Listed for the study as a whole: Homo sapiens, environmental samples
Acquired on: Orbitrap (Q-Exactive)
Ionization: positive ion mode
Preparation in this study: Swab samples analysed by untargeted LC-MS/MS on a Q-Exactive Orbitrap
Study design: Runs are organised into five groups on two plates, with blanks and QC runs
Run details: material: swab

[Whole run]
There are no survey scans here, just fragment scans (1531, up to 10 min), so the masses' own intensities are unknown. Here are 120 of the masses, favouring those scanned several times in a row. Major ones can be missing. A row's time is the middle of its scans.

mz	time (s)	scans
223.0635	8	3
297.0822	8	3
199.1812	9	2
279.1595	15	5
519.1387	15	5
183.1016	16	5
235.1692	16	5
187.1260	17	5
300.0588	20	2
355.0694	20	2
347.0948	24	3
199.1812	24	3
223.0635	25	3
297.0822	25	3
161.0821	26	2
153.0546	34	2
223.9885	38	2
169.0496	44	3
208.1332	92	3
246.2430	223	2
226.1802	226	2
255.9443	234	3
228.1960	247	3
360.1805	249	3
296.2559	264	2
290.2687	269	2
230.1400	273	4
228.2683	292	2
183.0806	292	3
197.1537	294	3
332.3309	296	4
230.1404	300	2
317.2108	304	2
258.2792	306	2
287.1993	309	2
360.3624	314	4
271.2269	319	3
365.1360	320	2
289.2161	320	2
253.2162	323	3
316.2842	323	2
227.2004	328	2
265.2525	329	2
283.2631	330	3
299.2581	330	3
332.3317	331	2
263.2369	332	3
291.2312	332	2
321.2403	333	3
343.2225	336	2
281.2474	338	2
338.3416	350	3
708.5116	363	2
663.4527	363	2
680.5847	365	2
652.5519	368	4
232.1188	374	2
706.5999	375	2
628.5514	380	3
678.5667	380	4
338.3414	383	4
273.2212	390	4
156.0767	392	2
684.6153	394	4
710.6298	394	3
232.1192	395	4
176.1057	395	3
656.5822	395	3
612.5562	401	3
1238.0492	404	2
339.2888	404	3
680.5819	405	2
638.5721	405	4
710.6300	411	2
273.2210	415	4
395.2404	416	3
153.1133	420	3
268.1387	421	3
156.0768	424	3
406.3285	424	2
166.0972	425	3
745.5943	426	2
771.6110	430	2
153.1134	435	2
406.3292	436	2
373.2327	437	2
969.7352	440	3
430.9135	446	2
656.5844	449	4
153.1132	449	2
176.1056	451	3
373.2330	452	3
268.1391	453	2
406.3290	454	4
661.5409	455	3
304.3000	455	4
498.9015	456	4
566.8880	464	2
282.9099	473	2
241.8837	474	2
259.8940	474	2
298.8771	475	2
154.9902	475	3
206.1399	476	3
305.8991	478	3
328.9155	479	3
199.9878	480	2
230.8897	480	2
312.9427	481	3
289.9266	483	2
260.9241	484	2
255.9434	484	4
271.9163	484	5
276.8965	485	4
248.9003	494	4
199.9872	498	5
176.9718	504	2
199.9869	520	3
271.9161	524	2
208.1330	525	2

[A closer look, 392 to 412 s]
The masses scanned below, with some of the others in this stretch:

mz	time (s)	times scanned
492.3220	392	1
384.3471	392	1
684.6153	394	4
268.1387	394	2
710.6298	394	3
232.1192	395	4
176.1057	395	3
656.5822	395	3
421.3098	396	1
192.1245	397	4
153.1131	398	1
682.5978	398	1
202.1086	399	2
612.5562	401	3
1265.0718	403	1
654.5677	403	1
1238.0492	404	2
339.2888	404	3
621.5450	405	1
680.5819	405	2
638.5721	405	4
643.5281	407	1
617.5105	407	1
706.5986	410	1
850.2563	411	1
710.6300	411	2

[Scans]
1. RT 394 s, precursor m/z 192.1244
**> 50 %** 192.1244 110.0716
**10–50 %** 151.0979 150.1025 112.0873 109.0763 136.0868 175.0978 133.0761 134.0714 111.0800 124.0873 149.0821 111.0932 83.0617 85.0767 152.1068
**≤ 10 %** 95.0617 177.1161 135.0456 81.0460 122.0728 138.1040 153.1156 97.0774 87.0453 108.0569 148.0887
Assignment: Ion formula C9H14N5+; adduct and structure open.
Peak formulas, by exact mass:
- 81.0460: C4H5N2+
- 83.0617: C4H7N2+
- 85.0767: C4H9N2+
- 95.0617: C5H7N2+ (loss of C4H7N3)
- 97.0774: C5H9N2+ (loss of C4H5N3)
- 108.0569: C5H6N3+ (loss of C4H8N2)
- 109.0763: C6H9N2+ (loss of C3H5N3)
- 110.0716: C5H8N3+ (loss of C4H6N2)
- 112.0873: C5H10N3+ (loss of C4H4N2)
- 122.0728: C6H8N3+ (loss of C3H6N2)
- 124.0873: C6H10N3+ (loss of C3H4N2)
- 133.0761: C8H9N2+ (loss of CH5N3)
- 134.0714: C7H8N3+ (loss of C2H6N2)
- 136.0868: C7H10N3+ (loss of C2H4N2)
- 138.1040: C7H12N3+ (loss of C2H2N2)
- 149.0821: C7H9N4+ (loss of C2H5N)
- 150.1025: C8H12N3+ (loss of CH2N2)
- 151.0979: C7H11N4+ (loss of C2H3N)
- 152.1068: C7H12N4+•
- 175.0978: C9H11N4+ (loss of NH3)
- 192.1244: C9H14N5+ precursor

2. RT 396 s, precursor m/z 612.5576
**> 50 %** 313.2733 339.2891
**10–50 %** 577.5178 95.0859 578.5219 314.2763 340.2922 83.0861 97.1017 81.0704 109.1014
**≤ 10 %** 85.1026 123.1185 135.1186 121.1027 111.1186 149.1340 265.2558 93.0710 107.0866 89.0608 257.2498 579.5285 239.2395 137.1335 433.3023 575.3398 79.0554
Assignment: DG 16:0_18:1, C37H70O5, [M+NH4]+; diacylglycerol by its class-specific fragments.
Peak formulas, by exact mass:
- 81.0704: C6H9+
- 83.0861: C6H11+
- 95.0859: C7H11+
- 97.1017: C7H13+
- 109.1014: C8H13+
- 121.1027: C9H13+
- 149.1340: C11H17+
- 313.2733: C19H37O3+
- 339.2891: C21H39O3+

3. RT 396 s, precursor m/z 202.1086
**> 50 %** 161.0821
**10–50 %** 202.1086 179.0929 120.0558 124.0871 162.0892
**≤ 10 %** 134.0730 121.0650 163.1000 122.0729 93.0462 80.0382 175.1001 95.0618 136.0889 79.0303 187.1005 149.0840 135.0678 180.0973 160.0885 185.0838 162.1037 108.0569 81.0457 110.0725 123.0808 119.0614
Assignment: Ion formula C10H12N5+; adduct and structure open. This ion alone may not settle the call.
Peak formulas, by exact mass:
- 120.0558: C6H6N3+ (loss of C4H6N2)
- 124.0871: C6H10N3+ (loss of C4H2N2)
- 161.0821: C8H9N4+ (loss of C2H3N)
- 202.1086: C10H12N5+ precursor

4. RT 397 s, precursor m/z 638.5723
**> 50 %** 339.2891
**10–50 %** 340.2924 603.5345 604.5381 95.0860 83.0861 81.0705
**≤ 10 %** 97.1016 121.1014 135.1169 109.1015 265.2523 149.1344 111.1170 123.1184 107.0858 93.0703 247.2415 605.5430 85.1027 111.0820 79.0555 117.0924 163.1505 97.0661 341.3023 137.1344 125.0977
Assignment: DG 18:1_18:1, C39H72O5, [M+NH4]+; diacylglycerol by its class-specific fragments.
Peak formulas, by exact mass:
- 81.0705: C6H9+
- 83.0861: C6H11+
- 95.0860: C7H11+
- 97.1016: C7H13+
- 109.1015: C8H13+
- 121.1014: C9H13+
- 135.1169: C10H15+
- 265.2523: C18H33O+
- 339.2891: C21H39O3+
- 603.5345: C39H71O4+ (loss of H2O + NH3)

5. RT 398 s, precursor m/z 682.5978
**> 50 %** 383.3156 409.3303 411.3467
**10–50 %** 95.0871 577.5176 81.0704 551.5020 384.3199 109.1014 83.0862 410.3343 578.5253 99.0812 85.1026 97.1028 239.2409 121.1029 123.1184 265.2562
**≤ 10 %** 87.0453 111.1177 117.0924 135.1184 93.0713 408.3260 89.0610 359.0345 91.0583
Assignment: Level 3: TG 38:1 | C41H76O6 | [M+NH4]+.
Peak formulas, by exact mass:
- 81.0704: C6H9+
- 83.0862: C6H11+
- 87.0453: C4H7O2+
- 99.0812: C6H11O+
- 109.1014: C8H13+
- 111.1177: C8H15+
- 117.0924: C6H13O2+
- 383.3156: C23H43O4+
- 411.3467: C25H47O4+

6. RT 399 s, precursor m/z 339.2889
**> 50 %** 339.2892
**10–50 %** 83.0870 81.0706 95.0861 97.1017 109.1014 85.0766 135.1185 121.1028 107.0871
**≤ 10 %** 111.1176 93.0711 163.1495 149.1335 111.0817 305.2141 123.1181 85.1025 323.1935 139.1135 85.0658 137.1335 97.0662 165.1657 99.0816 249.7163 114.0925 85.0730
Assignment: Ion formula C21H39O3+; adduct and structure open. May be an in-source fragment.
Peak formulas, by exact mass:
- 81.0706: C6H9+
- 85.0658: C5H9O+
- 85.1025: C6H13+
- 93.0711: C7H9+
- 95.0861: C7H11+
- 97.0662: C6H9O+
- 97.1017: C7H13+
- 99.0816: C6H11O+
- 109.1014: C8H13+
- 111.0817: C7H11O+
- 111.1176: C8H15+
- 123.1181: C9H15+
- 137.1335: C10H17+
- 149.1335: C11H17+
- 163.1495: C12H19+
- 339.2892: C21H39O3+ precursor

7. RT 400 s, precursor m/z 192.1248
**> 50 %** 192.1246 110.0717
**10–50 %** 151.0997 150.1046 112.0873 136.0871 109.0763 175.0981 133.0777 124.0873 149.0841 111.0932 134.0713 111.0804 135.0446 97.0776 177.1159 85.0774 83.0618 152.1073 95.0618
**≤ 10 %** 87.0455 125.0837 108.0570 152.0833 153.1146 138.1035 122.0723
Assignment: Ion formula C9H14N5+; adduct and structure open. A better scan would help confirm this.

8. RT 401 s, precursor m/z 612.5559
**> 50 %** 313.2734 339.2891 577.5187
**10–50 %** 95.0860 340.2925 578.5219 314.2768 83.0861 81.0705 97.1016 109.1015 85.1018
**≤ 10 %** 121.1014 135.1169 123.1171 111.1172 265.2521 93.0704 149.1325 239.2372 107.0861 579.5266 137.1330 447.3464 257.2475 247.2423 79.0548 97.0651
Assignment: Lipid: DG 16:0_18:1 (C37H70O5, [M+NH4]+).
Peak formulas, by exact mass:
- 81.0705: C6H9+
- 83.0861: C6H11+
- 85.1018: C6H13+
- 93.0704: C7H9+
- 95.0860: C7H11+
- 97.1016: C7H13+
- 107.0861: C8H11+
- 109.1015: C8H13+
- 111.1172: C8H15+
- 121.1014: C9H13+
- 123.1171: C9H15+
- 135.1169: C10H15+
- 149.1325: C11H17+
- 239.2372: C16H31O+
- 313.2734: C19H37O3+
- 339.2891: C21H39O3+
- 577.5187: C37H69O4+ (loss of H2O + NH3)

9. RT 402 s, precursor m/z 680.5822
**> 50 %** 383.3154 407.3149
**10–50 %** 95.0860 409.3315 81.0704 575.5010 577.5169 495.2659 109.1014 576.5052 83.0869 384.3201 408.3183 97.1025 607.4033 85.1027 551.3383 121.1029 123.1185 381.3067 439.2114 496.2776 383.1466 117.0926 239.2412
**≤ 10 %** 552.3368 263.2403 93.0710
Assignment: Best ion formula, uncertain: C41H78NO6+.
Peak formulas, by exact mass:
- 81.0704: C6H9+
- 93.0710: C7H9+
- 95.0860: C7H11+
- 97.1025: C7H13+
- 109.1014: C8H13+
- 383.3154: C23H43O4+
- 407.3149: C25H43O4+
- 409.3315: C25H45O4+

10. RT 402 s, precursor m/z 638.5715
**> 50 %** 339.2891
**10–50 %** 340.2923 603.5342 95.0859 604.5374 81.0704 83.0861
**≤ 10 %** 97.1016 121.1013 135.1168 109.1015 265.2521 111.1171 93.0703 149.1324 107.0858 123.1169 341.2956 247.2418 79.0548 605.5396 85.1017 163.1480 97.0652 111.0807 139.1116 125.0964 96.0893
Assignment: Level 3: DG 18:1_18:1 | C39H72O5 | [M+NH4]+. Chain lengths come from the fragments; sn-positions and double-bond positions are open.
Peak formulas, by exact mass:
- 81.0704: C6H9+
- 83.0861: C6H11+
- 93.0703: C7H9+
- 95.0859: C7H11+
- 97.1016: C7H13+
- 109.1015: C8H13+
- 111.1171: C8H15+
- 121.1013: C9H13+
- 135.1168: C10H15+
- 339.2891: C21H39O3+
- 603.5342: C39H71O4+ (loss of H2O + NH3)

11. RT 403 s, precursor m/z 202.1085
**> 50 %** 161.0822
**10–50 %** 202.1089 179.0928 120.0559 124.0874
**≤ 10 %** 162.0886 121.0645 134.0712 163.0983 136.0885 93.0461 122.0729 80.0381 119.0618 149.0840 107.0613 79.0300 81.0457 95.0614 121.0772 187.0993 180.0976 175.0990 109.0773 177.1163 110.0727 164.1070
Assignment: Ion formula C10H12N5+; adduct and structure open.
Peak formulas, by exact mass:
- 120.0559: C6H6N3+ (loss of C4H6N2)
- 124.0874: C6H10N3+ (loss of C4H2N2)
- 134.0712: C7H8N3+ (loss of C3H4N2)
- 161.0822: C8H9N4+ (loss of C2H3N)
- 163.0983: C8H11N4+ (loss of C2HN)
- 202.1089: C10H12N5+ precursor

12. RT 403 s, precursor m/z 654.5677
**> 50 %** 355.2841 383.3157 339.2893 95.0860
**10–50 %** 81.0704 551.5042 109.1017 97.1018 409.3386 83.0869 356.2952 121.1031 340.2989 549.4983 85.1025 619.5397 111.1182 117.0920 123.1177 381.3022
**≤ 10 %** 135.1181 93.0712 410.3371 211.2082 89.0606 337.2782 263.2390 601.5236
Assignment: C39H76NO6+; most likely C39H72O6 as [M+NH4]+. No structure assigned.
Peak formulas, by exact mass:
- 81.0704: C6H9+
- 85.1025: C6H13+
- 93.0712: C7H9+
- 95.0860: C7H11+
- 97.1018: C7H13+
- 109.1017: C8H13+
- 111.1182: C8H15+
- 117.0920: C6H13O2+
- 123.1177: C9H15+
- 135.1181: C10H15+
- 263.2390: C18H31O+
- 339.2893: C21H39O3+
- 355.2841: C21H39O4+
- 356.2952: C24H38NO+
- 381.3022: C23H41O4+
- 383.3157: C23H43O4+
- 551.5042: C35H67O4+
- 601.5236: C39H69O4+ (loss of 2 H2O + NH3)

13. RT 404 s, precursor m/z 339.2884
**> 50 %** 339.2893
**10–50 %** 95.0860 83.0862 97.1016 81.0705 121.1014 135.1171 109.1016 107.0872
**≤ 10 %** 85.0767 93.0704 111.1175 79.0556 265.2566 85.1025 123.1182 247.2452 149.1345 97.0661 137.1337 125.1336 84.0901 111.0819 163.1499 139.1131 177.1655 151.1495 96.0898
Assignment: Ion formula C21H39O3+; adduct and structure open. May be an in-source fragment.
Peak formulas, by exact mass:
- 81.0705: C6H9+
- 83.0862: C6H11+
- 85.1025: C6H13+
- 93.0704: C7H9+
- 95.0860: C7H11+
- 97.0661: C6H9O+
- 97.1016: C7H13+
- 109.1016: C8H13+
- 111.1175: C8H15+
- 121.1014: C9H13+
- 123.1182: C9H15+
- 125.1336: C9H17+
- 135.1171: C10H15+
- 137.1337: C10H17+
- 139.1131: C9H15O+
- 151.1495: C11H19+
- 177.1655: C13H21+
- 339.2893: C21H39O3+ precursor

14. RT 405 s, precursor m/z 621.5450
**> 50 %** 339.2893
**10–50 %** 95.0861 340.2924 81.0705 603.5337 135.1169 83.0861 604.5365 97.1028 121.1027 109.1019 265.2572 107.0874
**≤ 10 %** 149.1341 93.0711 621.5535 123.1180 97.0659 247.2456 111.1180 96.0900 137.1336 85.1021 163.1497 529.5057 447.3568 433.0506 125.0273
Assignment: Elutes with scan 4, and together they fit one molecule, C39H72O5, as [M+NH4]+ there and [M+H]+ here. So this ion is probably C39H73O5+.
Peak formulas, by exact mass:
- 81.0705: C6H9+
- 83.0861: C6H11+
- 93.0711: C7H9+
- 95.0861: C7H11+
- 97.0659: C6H9O+
- 109.1019: C8H13+
- 111.1180: C8H15+
- 121.1027: C9H13+
- 123.1180: C9H15+
- 135.1169: C10H15+
- 339.2893: C21H39O3+
- 621.5535: C39H73O5+ precursor

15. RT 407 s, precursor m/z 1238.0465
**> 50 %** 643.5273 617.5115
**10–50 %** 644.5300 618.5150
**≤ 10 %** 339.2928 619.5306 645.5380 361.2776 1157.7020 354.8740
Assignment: Best ion formula, uncertain: C78H141O10+. This ion alone may not settle the call. Much of the strong signal is not assigned to this ion.

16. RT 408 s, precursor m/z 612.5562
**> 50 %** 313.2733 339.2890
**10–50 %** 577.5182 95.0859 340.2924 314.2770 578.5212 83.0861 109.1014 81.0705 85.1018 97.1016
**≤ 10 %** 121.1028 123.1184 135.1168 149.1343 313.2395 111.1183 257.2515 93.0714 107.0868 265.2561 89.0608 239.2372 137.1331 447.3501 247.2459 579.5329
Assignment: Fragments are those of a diacylglycerol. Mass fits DG 16:0_18:1, C37H70O5, as [M+NH4]+. Chain lengths come from the fragments; sn-positions and double-bond positions are open.
Peak formulas, by exact mass:
- 81.0705: C6H9+
- 83.0861: C6H11+
- 85.1018: C6H13+
- 95.0859: C7H11+
- 97.1016: C7H13+
- 107.0868: C8H11+
- 109.1014: C8H13+
- 111.1183: C8H15+
- 135.1168: C10H15+
- 313.2395: C18H33O4+
- 313.2733: C19H37O3+
- 339.2890: C21H39O3+
- 577.5182: C37H69O4+ (loss of H2O + NH3)

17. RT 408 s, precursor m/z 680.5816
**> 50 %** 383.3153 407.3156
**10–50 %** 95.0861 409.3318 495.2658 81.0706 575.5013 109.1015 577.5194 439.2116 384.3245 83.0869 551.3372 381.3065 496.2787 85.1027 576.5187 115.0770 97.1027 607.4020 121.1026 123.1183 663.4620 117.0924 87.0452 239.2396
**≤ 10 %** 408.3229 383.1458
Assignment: Best ion formula, uncertain: C41H78NO6+.
Peak formulas, by exact mass:
- 81.0706: C6H9+
- 87.0452: C4H7O2+
- 95.0861: C7H11+
- 109.1015: C8H13+
- 117.0924: C6H13O2+
- 121.1026: C9H13+
- 383.3153: C23H43O4+
- 407.3156: C25H43O4+
- 409.3318: C25H45O4+
- 576.5187: C40H66NO+
- 577.5194: C37H69O4+

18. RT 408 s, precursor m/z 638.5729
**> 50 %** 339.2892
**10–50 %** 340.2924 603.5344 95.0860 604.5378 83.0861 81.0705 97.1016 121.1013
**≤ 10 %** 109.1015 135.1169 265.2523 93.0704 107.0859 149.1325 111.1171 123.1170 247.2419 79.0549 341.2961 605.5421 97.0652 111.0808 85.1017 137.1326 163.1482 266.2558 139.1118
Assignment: Lipid: DG 18:1_18:1 (C39H72O5, [M+NH4]+). Chain lengths come from the fragments; sn-positions and double-bond positions are open.
Peak formulas, by exact mass:
- 81.0705: C6H9+
- 83.0861: C6H11+
- 93.0704: C7H9+
- 95.0860: C7H11+
- 97.1016: C7H13+
- 107.0859: C8H11+
- 109.1015: C8H13+
- 121.1013: C9H13+
- 135.1169: C10H15+
- 265.2523: C18H33O+
- 339.2892: C21H39O3+
- 603.5344: C39H71O4+ (loss of H2O + NH3)

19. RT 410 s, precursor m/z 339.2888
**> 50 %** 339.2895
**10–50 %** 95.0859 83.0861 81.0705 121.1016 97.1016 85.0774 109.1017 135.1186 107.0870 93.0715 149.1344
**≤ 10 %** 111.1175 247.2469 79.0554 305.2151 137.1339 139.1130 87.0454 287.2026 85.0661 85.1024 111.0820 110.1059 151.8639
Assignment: Ion formula C21H39O3+; adduct and structure open. May be an in-source fragment.
Peak formulas, by exact mass:
- 79.0554: C6H7+
- 81.0705: C6H9+
- 83.0861: C6H11+
- 85.0661: C5H9O+
- 85.1024: C6H13+
- 95.0859: C7H11+
- 97.1016: C7H13+
- 109.1017: C8H13+
- 111.1175: C8H15+
- 121.1016: C9H13+
- 137.1339: C10H17+
- 139.1130: C9H15O+
- 339.2895: C21H39O3+ precursor

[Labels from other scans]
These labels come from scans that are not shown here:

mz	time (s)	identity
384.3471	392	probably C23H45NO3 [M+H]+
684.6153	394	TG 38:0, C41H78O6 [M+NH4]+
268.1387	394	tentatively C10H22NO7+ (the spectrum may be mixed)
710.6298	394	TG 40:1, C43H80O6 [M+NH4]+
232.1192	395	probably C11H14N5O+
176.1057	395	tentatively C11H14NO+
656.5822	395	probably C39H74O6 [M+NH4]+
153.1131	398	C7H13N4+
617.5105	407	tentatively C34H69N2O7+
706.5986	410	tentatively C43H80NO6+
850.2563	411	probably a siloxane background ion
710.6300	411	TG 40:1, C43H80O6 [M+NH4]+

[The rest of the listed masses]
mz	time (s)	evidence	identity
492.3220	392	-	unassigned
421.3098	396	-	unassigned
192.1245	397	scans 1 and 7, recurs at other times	C9H14N5+ (perhaps background, or a peak's tail)
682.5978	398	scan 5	TG 38:1, C41H76O6 [M+NH4]+
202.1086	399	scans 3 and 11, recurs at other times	probably C10H12N5+ (perhaps background, or a peak's tail)
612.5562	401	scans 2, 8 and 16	DG 16:0_18:1, C37H70O5 [M+NH4]+
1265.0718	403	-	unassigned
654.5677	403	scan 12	probably C39H72O6 [M+NH4]+
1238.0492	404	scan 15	tentatively C78H141O10+ (the spectrum may be mixed)
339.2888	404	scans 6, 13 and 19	C21H39O3+
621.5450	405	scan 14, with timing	probably [M+H]+ of the molecule that gives 638.5721 (DG 18:1_18:1)
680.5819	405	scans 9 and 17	tentatively C41H78NO6+
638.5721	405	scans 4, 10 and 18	DG 18:1_18:1, C39H72O5 [M+NH4]+
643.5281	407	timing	probably [M+Na]+ of the molecule that gives 638.5721 (DG 18:1_18:1)

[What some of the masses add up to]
- At 405 s, 3 masses probably come from one molecule, DG 18:1_18:1 (C39H72O5): 638.5721 [M+NH4]+, 621.5450 [M+H]+ and 643.5281 [M+Na]+.